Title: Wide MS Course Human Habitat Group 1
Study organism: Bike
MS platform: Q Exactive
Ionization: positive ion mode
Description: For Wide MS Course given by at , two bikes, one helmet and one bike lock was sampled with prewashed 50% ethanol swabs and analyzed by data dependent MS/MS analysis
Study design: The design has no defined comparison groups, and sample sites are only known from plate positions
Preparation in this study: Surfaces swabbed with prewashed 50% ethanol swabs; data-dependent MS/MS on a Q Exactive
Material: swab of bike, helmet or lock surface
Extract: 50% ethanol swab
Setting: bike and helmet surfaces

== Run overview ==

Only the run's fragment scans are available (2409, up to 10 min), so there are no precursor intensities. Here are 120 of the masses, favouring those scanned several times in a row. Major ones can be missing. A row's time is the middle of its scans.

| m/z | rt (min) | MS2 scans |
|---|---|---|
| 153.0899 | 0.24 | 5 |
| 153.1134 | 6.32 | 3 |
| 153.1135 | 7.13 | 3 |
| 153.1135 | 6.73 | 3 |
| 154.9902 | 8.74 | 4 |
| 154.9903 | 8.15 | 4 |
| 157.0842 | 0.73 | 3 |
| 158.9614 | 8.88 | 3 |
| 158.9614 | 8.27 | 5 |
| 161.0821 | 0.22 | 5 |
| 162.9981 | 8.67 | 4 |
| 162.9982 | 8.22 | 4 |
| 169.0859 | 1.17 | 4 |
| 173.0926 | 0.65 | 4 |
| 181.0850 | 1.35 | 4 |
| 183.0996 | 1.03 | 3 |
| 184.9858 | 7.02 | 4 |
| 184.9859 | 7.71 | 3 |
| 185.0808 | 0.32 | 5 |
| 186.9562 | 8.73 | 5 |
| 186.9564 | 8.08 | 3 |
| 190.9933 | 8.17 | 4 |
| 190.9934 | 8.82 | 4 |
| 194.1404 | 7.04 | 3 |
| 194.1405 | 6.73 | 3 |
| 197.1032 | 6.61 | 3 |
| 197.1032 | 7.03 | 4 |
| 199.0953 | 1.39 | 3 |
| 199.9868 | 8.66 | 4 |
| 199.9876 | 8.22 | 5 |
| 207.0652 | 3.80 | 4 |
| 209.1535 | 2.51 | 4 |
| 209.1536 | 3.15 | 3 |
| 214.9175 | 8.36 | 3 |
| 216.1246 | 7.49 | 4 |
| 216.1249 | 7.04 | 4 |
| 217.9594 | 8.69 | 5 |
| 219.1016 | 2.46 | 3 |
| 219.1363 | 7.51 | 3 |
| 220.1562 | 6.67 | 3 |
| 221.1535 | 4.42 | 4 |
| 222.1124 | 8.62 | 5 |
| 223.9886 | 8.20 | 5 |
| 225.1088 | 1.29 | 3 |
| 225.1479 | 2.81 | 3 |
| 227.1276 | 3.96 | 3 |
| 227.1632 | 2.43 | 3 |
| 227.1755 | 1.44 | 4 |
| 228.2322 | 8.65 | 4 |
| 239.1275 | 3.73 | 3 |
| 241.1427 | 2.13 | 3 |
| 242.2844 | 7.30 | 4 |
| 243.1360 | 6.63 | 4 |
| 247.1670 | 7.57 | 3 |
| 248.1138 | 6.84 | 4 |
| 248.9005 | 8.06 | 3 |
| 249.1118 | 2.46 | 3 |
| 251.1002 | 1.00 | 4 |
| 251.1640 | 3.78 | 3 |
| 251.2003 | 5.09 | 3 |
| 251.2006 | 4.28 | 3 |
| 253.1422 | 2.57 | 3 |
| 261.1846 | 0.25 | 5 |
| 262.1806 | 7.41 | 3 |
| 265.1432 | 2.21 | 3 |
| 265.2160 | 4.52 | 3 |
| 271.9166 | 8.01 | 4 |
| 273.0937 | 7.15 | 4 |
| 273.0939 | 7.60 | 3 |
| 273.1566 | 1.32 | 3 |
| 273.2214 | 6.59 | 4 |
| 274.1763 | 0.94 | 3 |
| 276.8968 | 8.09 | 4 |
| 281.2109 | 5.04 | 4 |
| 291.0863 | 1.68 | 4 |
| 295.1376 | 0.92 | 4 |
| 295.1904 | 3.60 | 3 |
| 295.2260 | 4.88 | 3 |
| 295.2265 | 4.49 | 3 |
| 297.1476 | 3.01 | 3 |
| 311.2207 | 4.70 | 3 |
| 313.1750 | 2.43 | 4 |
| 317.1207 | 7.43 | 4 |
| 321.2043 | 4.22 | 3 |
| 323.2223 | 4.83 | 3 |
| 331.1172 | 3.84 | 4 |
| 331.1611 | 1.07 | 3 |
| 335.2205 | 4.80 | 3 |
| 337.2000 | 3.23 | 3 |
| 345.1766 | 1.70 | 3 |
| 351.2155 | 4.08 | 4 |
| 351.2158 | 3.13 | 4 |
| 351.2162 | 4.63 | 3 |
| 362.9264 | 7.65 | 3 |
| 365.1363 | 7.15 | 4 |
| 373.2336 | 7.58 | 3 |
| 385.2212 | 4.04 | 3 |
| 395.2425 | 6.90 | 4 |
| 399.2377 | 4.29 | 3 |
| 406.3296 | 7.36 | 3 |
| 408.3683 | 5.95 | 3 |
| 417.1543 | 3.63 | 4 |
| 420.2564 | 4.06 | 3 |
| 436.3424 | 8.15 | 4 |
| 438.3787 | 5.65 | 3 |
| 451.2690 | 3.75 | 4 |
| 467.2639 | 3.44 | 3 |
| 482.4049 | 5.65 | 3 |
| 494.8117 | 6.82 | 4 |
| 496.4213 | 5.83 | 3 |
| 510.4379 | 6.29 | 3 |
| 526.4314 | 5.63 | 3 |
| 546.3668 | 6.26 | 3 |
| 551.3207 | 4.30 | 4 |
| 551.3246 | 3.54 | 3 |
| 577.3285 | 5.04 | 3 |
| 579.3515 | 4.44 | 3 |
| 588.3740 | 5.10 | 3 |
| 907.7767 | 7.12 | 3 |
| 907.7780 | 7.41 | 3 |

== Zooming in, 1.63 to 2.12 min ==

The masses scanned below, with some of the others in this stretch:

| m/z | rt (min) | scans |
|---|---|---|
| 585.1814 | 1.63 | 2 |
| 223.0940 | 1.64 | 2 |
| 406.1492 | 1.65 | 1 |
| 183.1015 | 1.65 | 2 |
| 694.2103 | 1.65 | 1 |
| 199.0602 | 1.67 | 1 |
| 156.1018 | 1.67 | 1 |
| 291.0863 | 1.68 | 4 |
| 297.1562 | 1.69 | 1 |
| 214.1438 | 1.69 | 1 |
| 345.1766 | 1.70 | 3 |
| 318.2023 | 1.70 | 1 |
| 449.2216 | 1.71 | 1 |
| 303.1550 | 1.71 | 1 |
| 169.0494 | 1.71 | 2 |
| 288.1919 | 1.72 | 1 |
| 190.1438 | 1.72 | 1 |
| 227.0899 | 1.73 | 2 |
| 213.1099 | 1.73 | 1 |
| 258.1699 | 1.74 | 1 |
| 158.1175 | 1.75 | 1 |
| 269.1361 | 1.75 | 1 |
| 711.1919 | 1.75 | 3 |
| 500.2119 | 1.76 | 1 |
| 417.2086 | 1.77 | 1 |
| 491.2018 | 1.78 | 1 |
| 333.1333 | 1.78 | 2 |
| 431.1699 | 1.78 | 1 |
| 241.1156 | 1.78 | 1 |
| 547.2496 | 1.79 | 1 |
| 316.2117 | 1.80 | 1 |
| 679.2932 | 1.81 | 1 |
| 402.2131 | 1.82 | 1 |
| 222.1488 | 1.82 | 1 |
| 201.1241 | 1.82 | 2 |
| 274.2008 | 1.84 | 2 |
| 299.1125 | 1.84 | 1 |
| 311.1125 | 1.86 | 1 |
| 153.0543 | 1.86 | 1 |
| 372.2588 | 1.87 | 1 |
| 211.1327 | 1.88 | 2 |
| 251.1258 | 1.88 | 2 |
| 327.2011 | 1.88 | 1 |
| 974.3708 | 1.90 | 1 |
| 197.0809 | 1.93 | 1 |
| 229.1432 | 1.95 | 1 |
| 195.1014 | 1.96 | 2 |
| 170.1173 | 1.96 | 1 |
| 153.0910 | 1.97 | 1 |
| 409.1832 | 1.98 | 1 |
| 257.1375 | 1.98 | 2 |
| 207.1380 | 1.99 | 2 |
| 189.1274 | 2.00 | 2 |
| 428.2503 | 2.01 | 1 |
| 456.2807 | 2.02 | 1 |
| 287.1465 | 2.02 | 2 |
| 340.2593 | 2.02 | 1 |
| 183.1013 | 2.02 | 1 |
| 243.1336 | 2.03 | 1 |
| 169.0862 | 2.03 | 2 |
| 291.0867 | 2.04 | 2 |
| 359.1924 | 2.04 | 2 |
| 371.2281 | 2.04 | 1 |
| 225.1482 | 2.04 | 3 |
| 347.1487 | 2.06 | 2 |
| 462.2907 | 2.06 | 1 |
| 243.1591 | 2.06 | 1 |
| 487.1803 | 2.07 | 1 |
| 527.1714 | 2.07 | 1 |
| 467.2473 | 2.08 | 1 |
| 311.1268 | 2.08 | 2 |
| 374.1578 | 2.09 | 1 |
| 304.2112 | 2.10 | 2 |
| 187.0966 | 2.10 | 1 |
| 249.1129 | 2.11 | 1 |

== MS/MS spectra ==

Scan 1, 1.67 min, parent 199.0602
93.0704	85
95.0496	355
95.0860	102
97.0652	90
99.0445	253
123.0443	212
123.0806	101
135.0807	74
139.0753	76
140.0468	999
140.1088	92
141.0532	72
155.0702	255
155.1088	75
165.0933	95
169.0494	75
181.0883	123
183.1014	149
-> Likely formula C9H10O5 ([M+H]+, ion C9H11O5+). Confidence 1.00.
Assigned peaks: 93.0704 C7H9+; 95.0496 C6H7O+; 97.0652 C6H9O+; 99.0445 C5H7O2+; 123.0443 C7H7O2+ (loss of C2H4O3); 140.0468 C7H8O3+•; 155.0702 C8H11O3+ (loss of CO2); 169.0494 C8H9O4+ (loss of CH2O)
Structure candidates for C9H10O5 [M+H]+, most likely first: Syringic acid, COc1cc(C(=O)O)cc(OC)c1O (0.12); 3-Hydroxy-4,5-dimethoxybenzoic acid, COc1cc(C(=O)O)cc(O)c1OC (0.09); not listed (0.79)

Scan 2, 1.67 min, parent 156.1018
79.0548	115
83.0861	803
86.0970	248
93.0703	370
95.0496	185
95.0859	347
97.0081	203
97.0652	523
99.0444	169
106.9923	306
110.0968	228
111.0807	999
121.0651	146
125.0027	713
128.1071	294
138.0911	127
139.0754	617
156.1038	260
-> Likely formula C8H13NO2 ([M+H]+, ion C8H14NO2+). Confidence 0.77.
Assigned peaks: 79.0548 C6H7+ (loss of C2H7NO2); 83.0861 C6H11+ (loss of C2H3NO2); 86.0970 C5H12N+ (loss of C3H2O2); 93.0703 C7H9+ (loss of CH5NO2); 95.0496 C6H7O+ (loss of C2H7NO); 95.0859 C7H11+ (loss of CH3NO2); 97.0652 C6H9O+ (loss of C2H5NO); 99.0444 C5H7O2+ (loss of C3H7N); 110.0968 C7H12N+ (loss of CH2O2); 111.0807 C7H11O+ (loss of CH3NO); 121.0651 C8H9O+ (loss of H2O + NH3); 128.1071 C7H14NO+ (loss of CO); 138.0911 C8H12NO+ (loss of H2O); 139.0754 C8H11O2+ (loss of NH3); 156.1038 C8H14NO2+ precursor

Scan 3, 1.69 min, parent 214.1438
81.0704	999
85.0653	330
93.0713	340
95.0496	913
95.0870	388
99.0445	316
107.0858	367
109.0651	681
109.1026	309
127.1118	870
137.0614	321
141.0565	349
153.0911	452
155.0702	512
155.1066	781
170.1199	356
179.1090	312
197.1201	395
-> Likely formula C11H16O3 ([M+NH4]+, ion C11H20NO3+).

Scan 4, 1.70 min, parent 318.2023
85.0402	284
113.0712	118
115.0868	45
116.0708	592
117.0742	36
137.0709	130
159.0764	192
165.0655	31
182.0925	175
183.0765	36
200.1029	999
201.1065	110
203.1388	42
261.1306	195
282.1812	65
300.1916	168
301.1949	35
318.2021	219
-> Best ion formula, uncertain: C14H28N3O5+. Confidence 0.61.
Assigned peaks: 85.0402 C3H5N2O+; 113.0712 C5H9N2O+; 115.0868 C5H11N2O+; 116.0708 C5H10NO2+; 137.0709 C7H9N2O+; 159.0764 C6H11N2O3+; 200.1029 C8H14N3O3+; 203.1388 C9H19N2O3+; 282.1812 C14H24N3O3+ (loss of 2 H2O); 300.1916 C14H26N3O4+ (loss of H2O); 318.2021 C14H28N3O5+ precursor

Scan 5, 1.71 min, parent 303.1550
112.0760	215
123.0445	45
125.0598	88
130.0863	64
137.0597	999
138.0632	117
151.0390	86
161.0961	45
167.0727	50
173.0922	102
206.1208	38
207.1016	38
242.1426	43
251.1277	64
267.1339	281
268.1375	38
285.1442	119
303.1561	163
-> Best ion formula, uncertain: C13H23N2O6+. Confidence 0.81.
Assigned peaks: 112.0760 C6H10NO+; 123.0445 C7H7O2+; 125.0598 C7H9O2+; 130.0863 C6H12NO2+; 137.0597 C8H9O2+; 151.0390 C8H7O3+; 161.0961 C11H13O+; 173.0922 C7H13N2O3+; 267.1339 C13H19N2O4+ (loss of 2 H2O); 285.1442 C13H21N2O5+ (loss of H2O); 303.1561 C13H23N2O6+ precursor

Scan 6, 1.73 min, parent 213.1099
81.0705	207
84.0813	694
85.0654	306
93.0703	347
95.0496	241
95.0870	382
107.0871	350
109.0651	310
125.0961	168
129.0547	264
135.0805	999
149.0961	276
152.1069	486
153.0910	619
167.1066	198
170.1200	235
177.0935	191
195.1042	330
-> By mass alone: 85.0654 C5H9O+, 84.0813 C5H10N+. Often a marker: 84.0813 (lysine or pipecolate immonium); isomers are possible.

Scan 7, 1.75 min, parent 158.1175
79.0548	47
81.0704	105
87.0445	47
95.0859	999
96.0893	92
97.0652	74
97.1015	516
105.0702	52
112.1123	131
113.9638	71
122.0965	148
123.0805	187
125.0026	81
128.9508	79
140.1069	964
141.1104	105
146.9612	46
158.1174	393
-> Composition C8H16NO2+; not identified further. Confidence 1.00.
Assigned peaks: 79.0548 C6H7+; 81.0704 C6H9+ (loss of C2H7NO2); 87.0445 C4H7O2+ (loss of C4H9N); 95.0859 C7H11+ (loss of CH5NO2); 97.0652 C6H9O+ (loss of C2H7NO); 97.1015 C7H13+ (loss of CH3NO2); 105.0702 C8H9+ (loss of 2 H2O + NH3); 112.1123 C7H14N+ (loss of CH2O2); 122.0965 C8H12N+ (loss of 2 H2O); 140.1069 C8H14NO+ (loss of H2O); 158.1174 C8H16NO2+ precursor

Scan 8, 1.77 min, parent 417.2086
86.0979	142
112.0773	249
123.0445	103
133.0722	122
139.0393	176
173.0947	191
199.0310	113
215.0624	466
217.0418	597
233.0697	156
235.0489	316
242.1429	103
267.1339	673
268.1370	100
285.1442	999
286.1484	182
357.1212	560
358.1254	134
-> By mass alone: 139.0393 C7H7O3+, 123.0445 C7H7O2+.

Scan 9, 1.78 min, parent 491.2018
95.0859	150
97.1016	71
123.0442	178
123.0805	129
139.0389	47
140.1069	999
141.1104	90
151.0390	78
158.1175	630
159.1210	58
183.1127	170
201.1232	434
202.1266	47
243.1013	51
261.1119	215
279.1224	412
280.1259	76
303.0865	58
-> Likely formula C24H30N2O9 ([M+H]+, ion C24H31N2O9+). Confidence 0.81.
Assigned peaks: 95.0859 C7H11+; 97.1016 C7H13+; 123.0442 C7H7O2+; 139.0389 C7H7O3+; 140.1069 C8H14NO+; 151.0390 C8H7O3+; 158.1175 C8H16NO2+; 183.1127 C9H15N2O2+; 201.1232 C9H17N2O3+; 243.1013 C15H15O3+; 261.1119 C15H17O4+; 279.1224 C15H19O5+; 303.0865 C16H15O6+

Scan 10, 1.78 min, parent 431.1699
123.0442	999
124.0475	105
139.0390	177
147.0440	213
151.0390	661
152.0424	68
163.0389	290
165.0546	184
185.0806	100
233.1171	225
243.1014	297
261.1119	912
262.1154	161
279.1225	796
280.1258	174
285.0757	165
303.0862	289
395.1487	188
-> Likely formula C23H26O8 ([M+H]+, ion C23H27O8+). Confidence 0.96.
Assigned peaks: 123.0442 C7H7O2+; 139.0390 C7H7O3+; 147.0440 C9H7O2+; 151.0390 C8H7O3+; 163.0389 C9H7O3+; 165.0546 C9H9O3+; 185.0806 C9H13O4+; 233.1171 C14H17O3+; 243.1014 C15H15O3+; 261.1119 C15H17O4+; 279.1225 C15H19O5+; 285.0757 C16H13O5+; 303.0862 C16H15O6+; 395.1487 C23H23O6+ (loss of 2 H2O)

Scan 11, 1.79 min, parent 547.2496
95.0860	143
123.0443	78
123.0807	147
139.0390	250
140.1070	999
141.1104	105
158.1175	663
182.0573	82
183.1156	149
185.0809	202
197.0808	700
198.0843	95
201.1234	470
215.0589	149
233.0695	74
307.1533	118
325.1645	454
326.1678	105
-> Ranked ion formulas (unconfirmed): C24H39N2O12+, score 0.52. Under C24H39N2O12+: fragments: 325.1645 C17H25O6+, 307.1533 C17H23O5+, 201.1234 C9H17N2O3+, 197.0808 C10H13O4+, 185.0809 C9H13O4+, 158.1175 C8H16NO2+, 140.1070 C8H14NO+, 139.0390 C7H7O3+, 123.0443 C7H7O2+, 95.0860 C7H11+.

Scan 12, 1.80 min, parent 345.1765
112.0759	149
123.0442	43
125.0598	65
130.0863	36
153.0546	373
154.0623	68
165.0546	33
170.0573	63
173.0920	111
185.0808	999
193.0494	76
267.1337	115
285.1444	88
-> Best ion formula, uncertain: C14H25N4O6+. Confidence 0.68.
Assigned peaks: 112.0759 C6H10NO+; 123.0442 C7H7O2+; 125.0598 C7H9O2+; 153.0546 C8H9O3+; 173.0920 C7H13N2O3+; 185.0808 C9H13O4+; 267.1337 C13H19N2O4+ (loss of CH6N2O2); 285.1444 C13H21N2O5+ (loss of CH4N2O)

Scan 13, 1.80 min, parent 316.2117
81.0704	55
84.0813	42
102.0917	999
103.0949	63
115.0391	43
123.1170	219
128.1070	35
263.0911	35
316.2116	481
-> Likely formula C16H29NO5 ([M+H]+, ion C16H30NO5+). Confidence 0.91.
Assigned peaks: 81.0704 C6H9+; 84.0813 C5H10N+; 102.0917 C5H12NO+; 115.0391 C5H7O3+; 123.1170 C9H15+; 316.2116 C16H30NO5+ precursor
Structure candidates for C16H29NO5 [M+H]+, most likely first: COC(=O)CCC(=O)OCCN1C(C)(C)CC(O)CC1(C)C (0.11); CC1(C)CC(OC(=O)CCCC(=O)O)CC(C)(C)N1CCO (in silico) (0.03); COC(=O)CCC(=O)OC1CC(C)(C)N(CCO)C(C)(C)C1 (in silico) (0.03); not listed (0.83)

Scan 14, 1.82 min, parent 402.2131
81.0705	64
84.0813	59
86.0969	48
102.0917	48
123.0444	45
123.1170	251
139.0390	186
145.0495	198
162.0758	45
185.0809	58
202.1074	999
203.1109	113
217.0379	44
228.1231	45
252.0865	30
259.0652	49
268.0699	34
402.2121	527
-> Likely formula C19H31NO8 ([M+H]+, ion C19H32NO8+). Confidence 0.91.
Assigned peaks: 81.0705 C6H9+; 84.0813 C5H10N+; 86.0969 C5H12N+; 102.0917 C5H12NO+; 123.0444 C7H7O2+; 123.1170 C9H15+; 139.0390 C7H7O3+; 145.0495 C6H9O4+; 162.0758 C6H12NO4+; 185.0809 C9H13O4+; 202.1074 C9H16NO4+; 228.1231 C11H18NO4+; 402.2121 C19H32NO8+ precursor
Structure candidates for C19H31NO8 [M+H]+, most likely first: CC1(C)CC(OC(=O)CCC(=O)O)CC(C)(C)N1CCOC(=O)CCC(=O)O (in silico) (0.21); not listed (0.79)

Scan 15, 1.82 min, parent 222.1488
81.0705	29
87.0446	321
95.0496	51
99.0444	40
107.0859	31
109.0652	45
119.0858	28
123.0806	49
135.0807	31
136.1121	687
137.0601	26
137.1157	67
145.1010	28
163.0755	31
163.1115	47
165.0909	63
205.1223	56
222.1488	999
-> Composition C13H20NO2+; not identified further. Confidence 1.00.
Assigned peaks: 81.0705 C6H9+; 87.0446 C4H7O2+; 95.0496 C6H7O+; 99.0444 C5H7O2+; 107.0859 C8H11+; 109.0652 C7H9O+; 119.0858 C9H11+; 135.0807 C9H11O+ (loss of C4H9NO); 136.1121 C9H14N+ (loss of C4H6O2); 145.1010 C11H13+ (loss of C2H7NO2); 163.0755 C10H11O2+ (loss of C3H9N); 163.1115 C11H15O+ (loss of C2H5NO); 165.0909 C10H13O2+ (loss of C3H7N); 205.1223 C13H17O2+ (loss of NH3); 222.1488 C13H20NO2+ precursor

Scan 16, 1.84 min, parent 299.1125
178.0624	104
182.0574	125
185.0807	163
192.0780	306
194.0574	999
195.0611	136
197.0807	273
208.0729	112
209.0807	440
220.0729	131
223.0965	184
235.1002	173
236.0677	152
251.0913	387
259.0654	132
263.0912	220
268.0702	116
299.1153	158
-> Composition C14H19O7+; not identified further. Confidence 0.98.
Assigned peaks: 178.0624 C10H10O3+•; 182.0574 C9H10O4+•; 185.0807 C9H13O4+; 192.0780 C11H12O3+•; 194.0574 C10H10O4+•; 197.0807 C10H13O4+; 208.0729 C11H12O4+•; 209.0807 C11H13O4+ (loss of C3H6O3); 220.0729 C12H12O4+•; 223.0965 C12H15O4+ (loss of C2H4O3); 236.0677 C12H12O5+•; 251.0913 C13H15O5+ (loss of CH4O2); 263.0912 C14H15O5+ (loss of 2 H2O); 299.1153 C14H19O7+ precursor

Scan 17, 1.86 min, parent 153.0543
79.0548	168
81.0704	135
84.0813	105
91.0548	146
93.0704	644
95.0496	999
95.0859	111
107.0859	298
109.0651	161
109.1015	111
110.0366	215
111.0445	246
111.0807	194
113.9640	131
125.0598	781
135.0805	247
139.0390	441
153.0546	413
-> The ion is best explained as C8H9O3+.
Assigned peaks: 79.0548 C6H7+ (loss of C2H2O3); 81.0704 C6H9+ (loss of C2O3); 91.0548 C7H7+ (loss of CH2O3); 95.0496 C6H7O+ (loss of C2H2O2); 109.0651 C7H9O+ (loss of CO2); 110.0366 C6H6O2+•; 111.0445 C6H7O2+ (loss of C2H2O); 125.0598 C7H9O2+ (loss of CO); 139.0390 C7H7O3+ (loss of CH2); 153.0546 C8H9O3+ precursor

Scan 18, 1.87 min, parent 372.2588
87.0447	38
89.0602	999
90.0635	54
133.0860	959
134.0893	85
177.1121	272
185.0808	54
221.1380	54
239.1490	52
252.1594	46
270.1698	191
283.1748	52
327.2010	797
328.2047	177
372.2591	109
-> Likely formula C16H34O8 ([M+NH4]+, ion C16H38NO8+). Confidence 0.93.
Assigned peaks: 89.0602 C4H9O2+; 133.0860 C6H13O3+; 177.1121 C8H17O4+; 185.0808 C9H13O4+; 239.1490 C10H23O6+; 270.1698 C14H24NO4+; 283.1748 C12H27O7+ (loss of C4H11NO); 327.2010 C14H31O8+ (loss of C2H7N); 372.2591 C16H38NO8+ precursor
Structure candidates for C16H34O8 [M+NH4]+, most likely first: CCOCCOCCOCCOCCOCCOCCOCCO (0.20); not listed (0.80)

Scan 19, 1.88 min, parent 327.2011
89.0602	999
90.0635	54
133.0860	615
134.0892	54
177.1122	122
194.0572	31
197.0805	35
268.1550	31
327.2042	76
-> [M+H]+ of C14H30O8: heptaethylene glycol, OCCOCCOCCOCCOCCOCCOCCO. Confidence 0.94. Class: Organooxygen compounds.
Assigned peaks: 89.0602 C4H9O2+ from *CCOCCO; 133.0860 C6H13O3+ from *CCOCCOCCO; 177.1122 C8H17O4+ from *CCOCCOCCOCCO; 327.2042 C14H31O8+ precursor
Structure candidates for C14H30O8 [M+H]+, most likely first: heptaethylene glycol, OCCOCCOCCOCCOCCOCCOCCO (0.94); not listed (0.06)

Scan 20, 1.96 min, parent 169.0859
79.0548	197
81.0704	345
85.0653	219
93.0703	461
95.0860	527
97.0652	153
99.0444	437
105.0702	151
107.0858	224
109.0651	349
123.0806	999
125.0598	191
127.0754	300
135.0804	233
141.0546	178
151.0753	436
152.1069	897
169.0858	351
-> Likely formula C9H12O3 ([M+H]+, ion C9H13O3+). This scan alone may not settle the call. Confidence 0.70.
Assigned peaks: 79.0548 C6H7+ (loss of C3H6O3); 81.0704 C6H9+ (loss of C3H4O3); 85.0653 C5H9O+ (loss of C4H4O2); 93.0703 C7H9+ (loss of C2H4O3); 95.0860 C7H11+ (loss of C2H2O3); 97.0652 C6H9O+ (loss of C3H4O2); 99.0444 C5H7O2+ (loss of C4H6O); 105.0702 C8H9+ (loss of CH2O2 + H2O); 107.0858 C8H11+ (loss of CH2O3); 109.0651 C7H9O+ (loss of C2H4O2); 125.0598 C7H9O2+ (loss of C2H4O); 127.0754 C7H11O2+ (loss of C2H2O); 141.0546 C7H9O3+ (loss of C2H4); 151.0753 C9H11O2+ (loss of H2O); 169.0858 C9H13O3+ precursor
Structure candidates for C9H12O3 [M+H]+, most likely first: Epoxyoxophorone, CC1(C)CC(=O)C2OC2(C)C1=O (0.05); 2-ethylidene-3-(2-oxoethyl)pentanedial, CC=C(C=O)C(CC=O)CC=O (0.05); Salinilactone F, CCCC(=O)C12CC1COC2=O (0.03); not listed (0.87)

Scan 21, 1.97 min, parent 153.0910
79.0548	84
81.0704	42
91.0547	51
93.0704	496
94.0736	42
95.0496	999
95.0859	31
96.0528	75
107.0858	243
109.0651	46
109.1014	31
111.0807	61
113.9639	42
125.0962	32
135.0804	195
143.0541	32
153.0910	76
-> Composition C9H13O2+; not identified further. Confidence 1.00.
Assigned peaks: 79.0548 C6H7+ (loss of C3H6O2); 81.0704 C6H9+ (loss of C3H4O2); 91.0547 C7H7+ (loss of C2H6O2); 93.0704 C7H9+ (loss of C2H4O2); 95.0496 C6H7O+ (loss of C3H6O); 107.0858 C8H11+ (loss of CH2O2); 109.0651 C7H9O+ (loss of C2H4O); 111.0807 C7H11O+ (loss of C2H2O); 135.0804 C9H11O+ (loss of H2O); 153.0910 C9H13O2+ precursor

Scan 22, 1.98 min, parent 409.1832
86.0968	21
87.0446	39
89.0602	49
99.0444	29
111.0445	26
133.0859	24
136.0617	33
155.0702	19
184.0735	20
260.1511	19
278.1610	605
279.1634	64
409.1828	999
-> Best ion formula, uncertain: C16H34KO9+. This ion alone may not settle the call.

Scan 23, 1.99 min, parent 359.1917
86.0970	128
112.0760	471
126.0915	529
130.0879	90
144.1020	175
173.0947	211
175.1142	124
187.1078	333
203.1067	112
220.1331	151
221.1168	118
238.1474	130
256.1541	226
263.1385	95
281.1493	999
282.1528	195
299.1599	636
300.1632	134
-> By mass alone: 144.1020 C7H14NO2+, 126.0915 C7H12NO+, 112.0760 C6H10NO+, 86.0970 C5H12N+.

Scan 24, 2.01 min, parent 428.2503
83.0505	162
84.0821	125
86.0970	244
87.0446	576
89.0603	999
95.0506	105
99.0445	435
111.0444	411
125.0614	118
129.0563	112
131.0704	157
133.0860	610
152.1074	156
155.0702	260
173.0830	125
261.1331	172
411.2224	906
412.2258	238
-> Composition C18H38NO10+; not identified further. Confidence 0.99.
Assigned peaks: 87.0446 C4H7O2+; 89.0603 C4H9O2+; 99.0445 C5H7O2+; 111.0444 C6H7O2+; 131.0704 C6H11O3+; 133.0860 C6H13O3+; 152.1074 C9H14NO+; 155.0702 C8H11O3+; 173.0830 C11H11NO+•; 411.2224 C18H35O10+ (loss of NH3)

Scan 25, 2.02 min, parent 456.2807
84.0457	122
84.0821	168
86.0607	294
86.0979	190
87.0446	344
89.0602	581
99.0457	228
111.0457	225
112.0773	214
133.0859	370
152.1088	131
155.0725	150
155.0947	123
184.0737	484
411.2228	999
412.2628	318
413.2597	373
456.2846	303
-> Mass differences fit C2H7N to 411.2228. By mass alone: 133.0859 C6H13O3+, 89.0602 C4H9O2+, 87.0446 C4H7O2+, 86.0607 C4H8NO+. Often a marker: 133.0859 (polyethylene glycol unit), 89.0602 (polyethylene glycol unit); isomers are possible.

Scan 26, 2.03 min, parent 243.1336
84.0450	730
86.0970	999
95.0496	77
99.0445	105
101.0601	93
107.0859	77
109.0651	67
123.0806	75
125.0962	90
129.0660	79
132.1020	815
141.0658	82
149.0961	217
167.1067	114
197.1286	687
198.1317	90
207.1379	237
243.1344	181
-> Likely formula C11H18N2O4 ([M+H]+, ion C11H19N2O4+). Confidence 0.93.
Assigned peaks: 84.0450 C4H6NO+; 86.0970 C5H12N+; 95.0496 C6H7O+; 99.0445 C5H7O2+; 101.0601 C5H9O2+; 107.0859 C8H11+; 109.0651 C7H9O+; 129.0660 C5H9N2O2+; 132.1020 C6H14NO2+; 141.0658 C6H9N2O2+; 149.0961 C10H13O+ (loss of CH6N2O3); 167.1067 C10H15O2+ (loss of CH4N2O2); 197.1286 C10H17N2O2+ (loss of CH2O2); 243.1344 C11H19N2O4+ precursor
Structure candidates for C11H18N2O4 [M+H]+, most likely first: Pyroglutamylleucine, CC(C)CC(NC(=O)C1CCC(=O)N1)C(=O)O (0.13); CC(C)CC1NC(=O)C(CCC(=O)O)NC1=O (0.03); not listed (0.84)

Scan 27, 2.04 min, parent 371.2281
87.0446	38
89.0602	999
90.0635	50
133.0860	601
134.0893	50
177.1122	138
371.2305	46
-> [M+H]+ of C16H34O9: Octaethylene glycol, OCCOCCOCCOCCOCCOCCOCCOCCO. Confidence 0.91.
Assigned peaks: 89.0602 C4H9O2+ from *CCOCCO; 133.0860 C6H13O3+ from *CCOCCOCCO; 177.1122 C8H17O4+ from *CCOCCOCCOCCO; 371.2305 C16H35O9+ precursor
Structure candidates for C16H34O9 [M+H]+, most likely first: Octaethylene glycol, OCCOCCOCCOCCOCCOCCOCCOCCO (0.91); not listed (0.09)

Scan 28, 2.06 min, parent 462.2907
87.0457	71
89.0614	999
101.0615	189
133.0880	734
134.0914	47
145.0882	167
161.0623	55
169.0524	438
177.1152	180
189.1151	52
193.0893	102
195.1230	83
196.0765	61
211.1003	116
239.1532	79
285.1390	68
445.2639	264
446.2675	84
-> Composition C19H44NO11+; not identified further. Confidence 0.98. Class: Glycerolipids.
Assigned peaks: 169.0524 C11H7NO+•; 177.1152 C11H15NO+•; 193.0893 C14H11N+•; 195.1230 C8H19O5+; 196.0765 C13H10NO+; 211.1003 C14H13NO+•; 445.2639 C19H41O11+ (loss of NH3)

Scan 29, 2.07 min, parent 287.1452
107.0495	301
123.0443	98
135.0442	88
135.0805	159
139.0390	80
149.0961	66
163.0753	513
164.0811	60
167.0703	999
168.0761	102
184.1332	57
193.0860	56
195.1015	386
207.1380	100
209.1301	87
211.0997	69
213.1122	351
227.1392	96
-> By mass alone: 149.0961 C10H13O+, 135.0805 C9H11O+, 107.0495 C7H7O+.

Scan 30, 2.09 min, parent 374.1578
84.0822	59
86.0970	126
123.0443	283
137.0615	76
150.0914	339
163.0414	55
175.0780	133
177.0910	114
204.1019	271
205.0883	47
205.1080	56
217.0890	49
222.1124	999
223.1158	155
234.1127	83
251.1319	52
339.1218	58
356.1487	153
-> Likely formula C20H23NO6 ([M+H]+, ion C20H24NO6+). Confidence 0.92.
Assigned peaks: 86.0970 C5H12N+; 123.0443 C7H7O2+; 150.0914 C9H12NO+; 177.0910 C11H13O2+; 204.1019 C12H14NO2+; 222.1124 C12H16NO3+; 234.1127 C13H16NO3+; 356.1487 C20H22NO5+ (loss of H2O)

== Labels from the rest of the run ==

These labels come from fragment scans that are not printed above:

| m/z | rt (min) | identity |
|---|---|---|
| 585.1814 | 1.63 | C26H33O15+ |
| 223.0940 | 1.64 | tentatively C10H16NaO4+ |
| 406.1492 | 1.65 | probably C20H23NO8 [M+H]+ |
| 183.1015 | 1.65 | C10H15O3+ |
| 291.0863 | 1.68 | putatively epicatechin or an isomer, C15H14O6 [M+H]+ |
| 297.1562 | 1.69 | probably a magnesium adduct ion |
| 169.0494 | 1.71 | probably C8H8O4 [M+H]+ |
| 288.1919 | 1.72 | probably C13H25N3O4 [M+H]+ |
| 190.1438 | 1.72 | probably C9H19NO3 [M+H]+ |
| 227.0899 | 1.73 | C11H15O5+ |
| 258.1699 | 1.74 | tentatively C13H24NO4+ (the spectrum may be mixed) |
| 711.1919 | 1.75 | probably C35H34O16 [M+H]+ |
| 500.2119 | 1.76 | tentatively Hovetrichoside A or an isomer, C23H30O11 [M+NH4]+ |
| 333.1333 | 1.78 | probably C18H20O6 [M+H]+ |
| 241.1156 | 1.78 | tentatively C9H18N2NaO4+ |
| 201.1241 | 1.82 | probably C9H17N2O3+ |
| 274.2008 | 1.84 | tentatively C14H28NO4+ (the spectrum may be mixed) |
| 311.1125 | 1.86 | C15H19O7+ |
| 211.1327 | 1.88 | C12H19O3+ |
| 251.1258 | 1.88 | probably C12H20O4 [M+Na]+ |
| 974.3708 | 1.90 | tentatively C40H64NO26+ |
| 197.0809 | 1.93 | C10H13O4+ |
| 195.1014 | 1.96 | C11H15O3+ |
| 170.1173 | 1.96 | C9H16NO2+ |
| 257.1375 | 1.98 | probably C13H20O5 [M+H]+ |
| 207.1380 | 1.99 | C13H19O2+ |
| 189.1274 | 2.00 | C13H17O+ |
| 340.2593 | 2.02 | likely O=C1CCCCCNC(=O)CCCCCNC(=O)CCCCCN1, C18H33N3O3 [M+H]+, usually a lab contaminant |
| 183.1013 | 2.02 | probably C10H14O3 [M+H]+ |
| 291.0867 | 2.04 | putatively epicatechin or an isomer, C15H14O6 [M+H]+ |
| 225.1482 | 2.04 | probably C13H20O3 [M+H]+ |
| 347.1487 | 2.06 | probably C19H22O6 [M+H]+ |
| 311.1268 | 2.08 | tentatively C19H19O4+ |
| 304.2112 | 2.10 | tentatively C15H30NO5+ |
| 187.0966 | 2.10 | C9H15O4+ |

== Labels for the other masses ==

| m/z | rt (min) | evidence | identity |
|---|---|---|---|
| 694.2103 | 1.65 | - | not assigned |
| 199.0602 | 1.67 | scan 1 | probably C9H10O5 [M+H]+ |
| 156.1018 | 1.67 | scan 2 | probably C8H13NO2 [M+H]+ |
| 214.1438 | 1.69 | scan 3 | probably C11H16O3 [M+NH4]+ |
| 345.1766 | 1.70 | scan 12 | tentatively C14H25N4O6+ |
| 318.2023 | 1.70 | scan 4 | tentatively C14H28N3O5+ |
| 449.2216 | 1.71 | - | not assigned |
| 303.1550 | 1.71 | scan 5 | tentatively C13H23N2O6+ |
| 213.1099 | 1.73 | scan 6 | not assigned |
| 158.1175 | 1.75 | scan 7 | C8H16NO2+ |
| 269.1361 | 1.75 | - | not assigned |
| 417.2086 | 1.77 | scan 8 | not assigned |
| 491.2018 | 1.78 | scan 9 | probably C24H30N2O9 [M+H]+ |
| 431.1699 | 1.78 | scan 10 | probably C23H26O8 [M+H]+ |
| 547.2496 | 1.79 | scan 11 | not assigned |
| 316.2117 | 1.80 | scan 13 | probably C16H29NO5 [M+H]+ |
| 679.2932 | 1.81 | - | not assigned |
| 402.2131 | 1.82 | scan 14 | probably C19H31NO8 [M+H]+ |
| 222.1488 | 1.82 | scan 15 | C13H20NO2+ |
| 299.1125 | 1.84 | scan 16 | C14H19O7+ |
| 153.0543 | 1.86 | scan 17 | C8H9O3+ |
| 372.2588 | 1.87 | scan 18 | probably C16H34O8 [M+NH4]+, in a PEG-type series, so probably a contaminant |
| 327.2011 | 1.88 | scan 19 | heptaethylene glycol, C14H30O8 [M+H]+, usually a lab contaminant |
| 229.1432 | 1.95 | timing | probably [M+H]+ of the molecule that gives 251.1258 (C12H20O4) |
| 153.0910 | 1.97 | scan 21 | C9H13O2+ |
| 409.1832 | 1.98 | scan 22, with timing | probably [M+K]+ of the molecule that gives 371.2281 (Octaethylene glycol), usually a lab contaminant |
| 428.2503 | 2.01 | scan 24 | C18H38NO10+, in a PEG-type series, so probably a contaminant |
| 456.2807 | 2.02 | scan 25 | not assigned |
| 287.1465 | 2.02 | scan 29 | not assigned |
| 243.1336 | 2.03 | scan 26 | probably C11H18N2O4 [M+H]+ |
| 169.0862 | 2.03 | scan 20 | probably C9H12O3 [M+H]+ |
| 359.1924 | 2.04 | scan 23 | not assigned |
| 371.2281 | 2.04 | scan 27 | Octaethylene glycol, C16H34O9 [M+H]+, usually a lab contaminant |
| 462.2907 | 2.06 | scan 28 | C19H44NO11+ |
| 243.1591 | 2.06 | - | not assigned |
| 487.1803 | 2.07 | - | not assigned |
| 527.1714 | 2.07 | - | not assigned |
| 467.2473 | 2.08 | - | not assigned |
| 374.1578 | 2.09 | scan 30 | probably C20H23NO6 [M+H]+ |
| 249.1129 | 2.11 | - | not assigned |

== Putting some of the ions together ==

- At 1.88 min, 2 masses probably come from one molecule, C12H20O4: 251.1258 [M+Na]+ and 229.1432 [M+H]+.
- At 2.04 min, 2 masses probably come from one molecule, Octaethylene glycol (C16H34O9), usually a lab contaminant: 371.2281 [M+H]+ and 409.1832 [M+K]+.